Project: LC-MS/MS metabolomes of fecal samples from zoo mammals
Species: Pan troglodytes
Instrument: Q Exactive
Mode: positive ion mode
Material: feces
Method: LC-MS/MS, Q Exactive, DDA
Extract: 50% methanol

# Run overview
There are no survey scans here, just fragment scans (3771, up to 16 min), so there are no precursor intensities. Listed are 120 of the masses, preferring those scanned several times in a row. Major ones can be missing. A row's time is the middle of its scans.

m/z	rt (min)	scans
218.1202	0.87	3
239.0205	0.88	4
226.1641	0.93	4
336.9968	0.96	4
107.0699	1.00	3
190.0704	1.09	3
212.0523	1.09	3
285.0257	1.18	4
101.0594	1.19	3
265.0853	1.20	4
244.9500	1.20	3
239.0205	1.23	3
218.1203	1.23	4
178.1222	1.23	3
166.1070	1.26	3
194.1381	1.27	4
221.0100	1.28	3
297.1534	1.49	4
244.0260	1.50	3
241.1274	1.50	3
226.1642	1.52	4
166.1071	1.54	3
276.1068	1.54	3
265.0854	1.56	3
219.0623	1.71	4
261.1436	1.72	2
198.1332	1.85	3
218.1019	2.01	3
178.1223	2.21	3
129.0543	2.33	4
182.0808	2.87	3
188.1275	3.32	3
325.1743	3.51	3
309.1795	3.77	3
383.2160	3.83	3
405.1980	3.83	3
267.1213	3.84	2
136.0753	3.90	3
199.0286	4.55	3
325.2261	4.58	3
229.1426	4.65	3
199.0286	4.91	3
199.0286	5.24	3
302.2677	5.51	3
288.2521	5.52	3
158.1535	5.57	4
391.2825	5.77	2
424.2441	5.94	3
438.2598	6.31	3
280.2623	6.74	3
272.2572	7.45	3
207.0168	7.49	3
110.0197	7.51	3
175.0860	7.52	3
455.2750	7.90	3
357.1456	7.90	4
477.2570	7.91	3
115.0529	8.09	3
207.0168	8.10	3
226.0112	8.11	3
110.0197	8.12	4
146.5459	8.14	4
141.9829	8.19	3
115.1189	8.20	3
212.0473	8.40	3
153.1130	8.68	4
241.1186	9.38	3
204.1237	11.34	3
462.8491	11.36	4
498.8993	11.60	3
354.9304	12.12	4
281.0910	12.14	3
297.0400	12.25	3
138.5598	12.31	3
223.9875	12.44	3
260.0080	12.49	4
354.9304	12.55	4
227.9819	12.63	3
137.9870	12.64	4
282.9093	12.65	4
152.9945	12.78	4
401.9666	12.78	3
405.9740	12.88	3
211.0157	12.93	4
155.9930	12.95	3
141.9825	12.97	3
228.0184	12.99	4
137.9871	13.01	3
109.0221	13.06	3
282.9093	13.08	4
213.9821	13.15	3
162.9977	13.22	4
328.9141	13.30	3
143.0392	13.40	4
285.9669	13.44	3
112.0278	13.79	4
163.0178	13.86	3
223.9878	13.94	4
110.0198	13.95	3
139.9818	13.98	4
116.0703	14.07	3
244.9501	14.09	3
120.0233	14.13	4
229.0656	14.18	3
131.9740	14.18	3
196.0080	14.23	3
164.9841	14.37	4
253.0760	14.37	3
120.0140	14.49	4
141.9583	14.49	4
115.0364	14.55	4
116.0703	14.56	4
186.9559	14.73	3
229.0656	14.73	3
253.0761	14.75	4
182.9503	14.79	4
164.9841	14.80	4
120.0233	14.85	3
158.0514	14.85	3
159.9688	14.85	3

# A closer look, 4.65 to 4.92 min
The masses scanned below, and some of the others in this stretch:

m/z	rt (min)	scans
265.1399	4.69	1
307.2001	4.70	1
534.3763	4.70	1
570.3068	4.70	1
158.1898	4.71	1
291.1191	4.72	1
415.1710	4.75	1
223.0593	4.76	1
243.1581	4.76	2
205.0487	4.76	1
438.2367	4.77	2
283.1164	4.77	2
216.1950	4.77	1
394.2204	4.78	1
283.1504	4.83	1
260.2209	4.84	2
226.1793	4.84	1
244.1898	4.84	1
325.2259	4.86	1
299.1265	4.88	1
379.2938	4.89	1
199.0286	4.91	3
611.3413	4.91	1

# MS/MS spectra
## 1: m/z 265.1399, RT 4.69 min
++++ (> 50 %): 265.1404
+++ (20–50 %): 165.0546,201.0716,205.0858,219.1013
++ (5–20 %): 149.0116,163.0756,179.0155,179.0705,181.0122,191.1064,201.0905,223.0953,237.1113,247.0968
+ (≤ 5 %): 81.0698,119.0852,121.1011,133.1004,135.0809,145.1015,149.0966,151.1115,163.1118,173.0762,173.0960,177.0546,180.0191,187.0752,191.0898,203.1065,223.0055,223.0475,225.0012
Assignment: Ion formula probably C13H22NaO4+. This ion alone may not settle the call.

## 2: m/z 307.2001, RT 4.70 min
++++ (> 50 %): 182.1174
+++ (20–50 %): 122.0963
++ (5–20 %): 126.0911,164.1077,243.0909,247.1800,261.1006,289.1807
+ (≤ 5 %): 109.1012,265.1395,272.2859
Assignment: Likely formula C17H26N2O3 ([M+H]+, ion C17H27N2O3+). This scan alone may not settle the call.
Annotated peaks: 247.1800 C15H23N2O+ (loss of C2H4O2); 182.1174 C10H16NO2+; 164.1077 C10H14NO+; 126.0911 C7H12NO+; 122.0963 C8H12N+; 109.1012 C8H13+

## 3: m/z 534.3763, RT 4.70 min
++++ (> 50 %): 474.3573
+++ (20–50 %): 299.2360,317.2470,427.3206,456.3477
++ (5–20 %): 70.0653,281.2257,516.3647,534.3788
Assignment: The ion is C31H52NO6+. Class: Steroids and steroid derivatives.
Annotated peaks: 534.3788 precursor; 474.3573 C29H48NO4+ (loss of C2H4O2); 456.3477 C29H46NO3+ (loss of C2H6O3); 427.3206 C28H43O3+; 317.2470 C21H33O2+; 299.2360 C21H31O+; 281.2257 C21H29+; 70.0653 C4H8N+

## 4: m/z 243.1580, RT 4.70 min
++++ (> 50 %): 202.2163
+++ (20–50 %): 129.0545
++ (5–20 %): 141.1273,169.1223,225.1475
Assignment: The ion is C13H23O4+. This scan alone may not settle the call. Much of the strong signal is not assigned to this ion.

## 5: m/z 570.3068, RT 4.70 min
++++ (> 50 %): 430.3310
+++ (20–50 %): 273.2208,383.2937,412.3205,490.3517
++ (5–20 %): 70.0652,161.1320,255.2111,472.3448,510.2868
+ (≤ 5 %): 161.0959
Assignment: Likely formula C29H47NO8S ([M+H]+, ion C29H48NO8S+). Class: Steroids and steroid derivatives.
Annotated peaks: 510.2868 C27H44NO6S+ (loss of C2H4O2); 490.3517 C29H48NO5+ (loss of SO3); 430.3310 C27H44NO3+; 412.3205 C27H42NO2+; 383.2937 C26H39O2+; 273.2208 C19H29O+; 255.2111 C19H27+; 161.1320 C12H17+; 161.0959 C11H13O+; 70.0652 C4H8N+

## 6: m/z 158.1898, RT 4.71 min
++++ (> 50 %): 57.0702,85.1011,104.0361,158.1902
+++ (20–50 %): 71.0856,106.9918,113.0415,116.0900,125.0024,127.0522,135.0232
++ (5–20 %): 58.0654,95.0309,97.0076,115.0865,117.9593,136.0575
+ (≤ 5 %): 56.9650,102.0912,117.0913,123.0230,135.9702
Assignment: The ion is C10H24N+.

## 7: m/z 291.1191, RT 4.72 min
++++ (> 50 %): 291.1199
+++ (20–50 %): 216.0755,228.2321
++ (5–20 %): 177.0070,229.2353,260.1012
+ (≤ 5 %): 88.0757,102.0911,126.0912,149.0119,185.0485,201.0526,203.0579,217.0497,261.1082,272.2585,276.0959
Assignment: Ion formula probably C14H20NaO5+.

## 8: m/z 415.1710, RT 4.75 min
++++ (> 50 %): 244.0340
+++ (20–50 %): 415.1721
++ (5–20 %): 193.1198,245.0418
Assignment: Likely formula C21H28O7 ([M+Na]+, ion C21H28NaO7+). Class: Coumarins and derivatives.
Annotated peaks: 415.1721 precursor; 245.0418 C11H10NaO5+; 244.0340 C11H9NaO5+•; 193.1198 C10H18NaO2+
Candidates for C21H28O7 [M+Na]+, with the chance of each: CC(=CCOc1c(CCC(=O)O)c(O)cc2occc12)CCC(O)C(C)(C)O, p=0.14; COc1cc2ccc(=O)oc2c(OC)c1OCC=C(C)CCC(O)C(C)(C)O (in silico), p=0.12; Altissimacoumarin C, COc1cc2ccc(=O)oc2c(OC)c1OCC(O)C(C)(O)CCC=C(C)C, p=0.05; something else, p=0.69

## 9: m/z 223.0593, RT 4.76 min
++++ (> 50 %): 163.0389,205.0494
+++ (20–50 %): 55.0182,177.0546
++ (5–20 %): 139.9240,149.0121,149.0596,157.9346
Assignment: Likely formula C11H10O5 ([M+H]+, ion C11H11O5+).
Annotated peaks: 205.0494 C11H9O4+ (loss of H2O); 177.0546 C10H9O3+ (loss of CH2O2); 163.0389 C9H7O3+ (loss of C2H4O2); 149.0596 C9H9O2+ (loss of C2H2O3); 55.0182 C3H3O+

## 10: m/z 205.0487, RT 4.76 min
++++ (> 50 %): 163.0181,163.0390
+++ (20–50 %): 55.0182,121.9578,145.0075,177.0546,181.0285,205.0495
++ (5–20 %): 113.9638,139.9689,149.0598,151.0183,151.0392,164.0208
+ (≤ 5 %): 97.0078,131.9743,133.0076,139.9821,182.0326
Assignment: Elutes with scan 9, and together they fit one molecule, C11H10O5, as [M+H]+ there and [M+H-H2O]+ here. So this ion is probably C11H9O4+.

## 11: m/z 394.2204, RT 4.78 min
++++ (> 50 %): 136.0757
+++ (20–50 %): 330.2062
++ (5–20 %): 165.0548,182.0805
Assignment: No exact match. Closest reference: 3-hydroxylauroyl tyrosine, CCCCCCCCCC(O)CC(=O)NC(Cc1ccc(O)cc1)C(=O)O ([M+H]+ 380.2431), shifted by +13.9793 (+O -H2). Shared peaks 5, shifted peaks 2. Likely C21H31NO6, observed as [M+H]+. The scaffold is a hypothesis.
Annotated peaks: 330.2062 C20H28NO3+ (loss of CH2O2 + H2O); 182.0805 C9H12NO3+; 165.0548 C9H9O3+; 136.0757 C8H10NO+

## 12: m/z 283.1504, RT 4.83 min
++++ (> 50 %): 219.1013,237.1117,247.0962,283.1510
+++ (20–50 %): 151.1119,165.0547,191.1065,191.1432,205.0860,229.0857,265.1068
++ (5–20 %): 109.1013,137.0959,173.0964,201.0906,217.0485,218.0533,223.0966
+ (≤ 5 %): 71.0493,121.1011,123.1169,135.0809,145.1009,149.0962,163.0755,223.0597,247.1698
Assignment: Ion formula probably C13H24NaO5+. This ion alone may not settle the call.

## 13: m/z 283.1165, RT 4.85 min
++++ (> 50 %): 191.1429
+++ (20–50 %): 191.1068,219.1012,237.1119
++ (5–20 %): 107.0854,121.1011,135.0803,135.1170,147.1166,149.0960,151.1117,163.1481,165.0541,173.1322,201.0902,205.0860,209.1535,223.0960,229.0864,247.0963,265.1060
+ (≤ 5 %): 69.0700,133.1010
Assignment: Likely formula C14H18O6 ([M+H]+, ion C14H19O6+).
Annotated peaks: 265.1060 C14H17O5+ (loss of H2O); 247.0963 C14H15O4+ (loss of 2 H2O); 237.1119 C13H17O4+ (loss of CH2O2); 229.0864 C14H13O3+ (loss of 3 H2O); 223.0960 C12H15O4+ (loss of C2H4O2); 219.1012 C13H15O3+ (loss of CH2O2 + H2O); 205.0860 C12H13O3+ (loss of C2H6O3); 201.0902 C13H13O2+; 191.1068 C12H15O2+ (loss of C2H4O4); 165.0541 C9H9O3+; 151.1117 C10H15O+; 149.0960 C10H13O+; 147.1166 C11H15+; 135.1170 C10H15+; 135.0803 C9H11O+; 133.1010 C10H13+; 121.1011 C9H13+; 107.0854 C8H11+; 69.0700 C5H9+
Candidates for C14H18O6 [M+H]+, with the chance of each: COC1=CC(=O)C(O)=C(CCCCCCC(=O)O)C1=O, p=0.07; CC1=C(CCC(C)(O)C(=O)O)C(=O)C2(C)OC2(C)C1=O, p=0.05; CC1=C(C)C(=O)C2(CCC(C)(O)C(=O)O)OC2(C)C1=O, p=0.05; something else, p=0.83

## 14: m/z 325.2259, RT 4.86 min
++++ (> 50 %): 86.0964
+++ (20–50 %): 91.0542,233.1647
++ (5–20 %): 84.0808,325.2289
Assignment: The ion is C21H29N2O+. Class: Carboxylic acids and derivatives.
Annotated peaks: 325.2289 precursor; 233.1647 C14H21N2O+ (loss of C7H8); 91.0542 C7H7+; 86.0964 C5H12N+; 84.0808 C5H10N+

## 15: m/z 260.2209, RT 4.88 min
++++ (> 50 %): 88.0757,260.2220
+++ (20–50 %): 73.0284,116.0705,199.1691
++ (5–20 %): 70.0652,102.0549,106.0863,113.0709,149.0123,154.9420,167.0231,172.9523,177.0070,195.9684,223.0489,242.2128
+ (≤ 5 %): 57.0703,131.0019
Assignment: Likely formula C14H29NO3 ([M+H]+, ion C14H30NO3+).
Annotated peaks: 260.2220 precursor; 199.1691 C12H23O2+ (loss of C2H7NO); 116.0705 C5H10NO2+; 106.0863 C4H12NO2+; 102.0549 C4H8NO2+; 88.0757 C4H10NO+; 73.0284 C3H5O2+; 70.0652 C4H8N+; 57.0703 C4H9+
Candidates for C14H29NO3 [M+H]+, with the chance of each: N,N-bis(2-hydroxyethyl)decanamide, CCCCCCCCCC(=O)N(CCO)CCO, p=0.41; something else, p=0.59

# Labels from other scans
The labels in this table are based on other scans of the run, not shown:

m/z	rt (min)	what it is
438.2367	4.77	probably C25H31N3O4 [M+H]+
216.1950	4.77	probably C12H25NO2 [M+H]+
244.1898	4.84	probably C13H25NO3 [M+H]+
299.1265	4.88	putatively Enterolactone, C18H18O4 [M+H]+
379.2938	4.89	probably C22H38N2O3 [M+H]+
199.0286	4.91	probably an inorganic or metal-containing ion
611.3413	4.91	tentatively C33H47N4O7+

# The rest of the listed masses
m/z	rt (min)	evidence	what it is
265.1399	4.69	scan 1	tentatively C13H22NaO4+
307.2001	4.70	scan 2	probably C17H26N2O3 [M+H]+
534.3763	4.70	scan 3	C31H52NO6+
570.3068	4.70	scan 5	probably C29H47NO8S [M+H]+
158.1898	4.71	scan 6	probably C10H24N+
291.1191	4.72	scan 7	tentatively C14H20NaO5+
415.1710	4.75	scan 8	probably C21H28O7 [M+Na]+
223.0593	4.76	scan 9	probably C11H10O5 [M+H]+
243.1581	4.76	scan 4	probably C13H23O4+ (the spectrum may be mixed)
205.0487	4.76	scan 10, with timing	probably [M+H-H2O]+ of the molecule that gives 223.0593 (C11H10O5)
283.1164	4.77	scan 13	probably C14H18O6 [M+H]+
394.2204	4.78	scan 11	probably C21H31NO6 [M+H]+
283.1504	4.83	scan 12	tentatively C13H24NaO5+
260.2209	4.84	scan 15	probably C14H29NO3 [M+H]+
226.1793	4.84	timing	probably [M+H-H2O]+ of the molecule that gives 244.1898 (C13H25NO3)
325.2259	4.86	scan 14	C21H29N2O+

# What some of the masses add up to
- At 4.76 min, 2 masses probably come from one molecule, C11H10O5: 223.0593 [M+H]+ and 205.0487 [M+H-H2O]+.
- At 4.84 min, 2 masses probably come from one molecule, C13H25NO3: 244.1898 [M+H]+ and 226.1793 [M+H-H2O]+.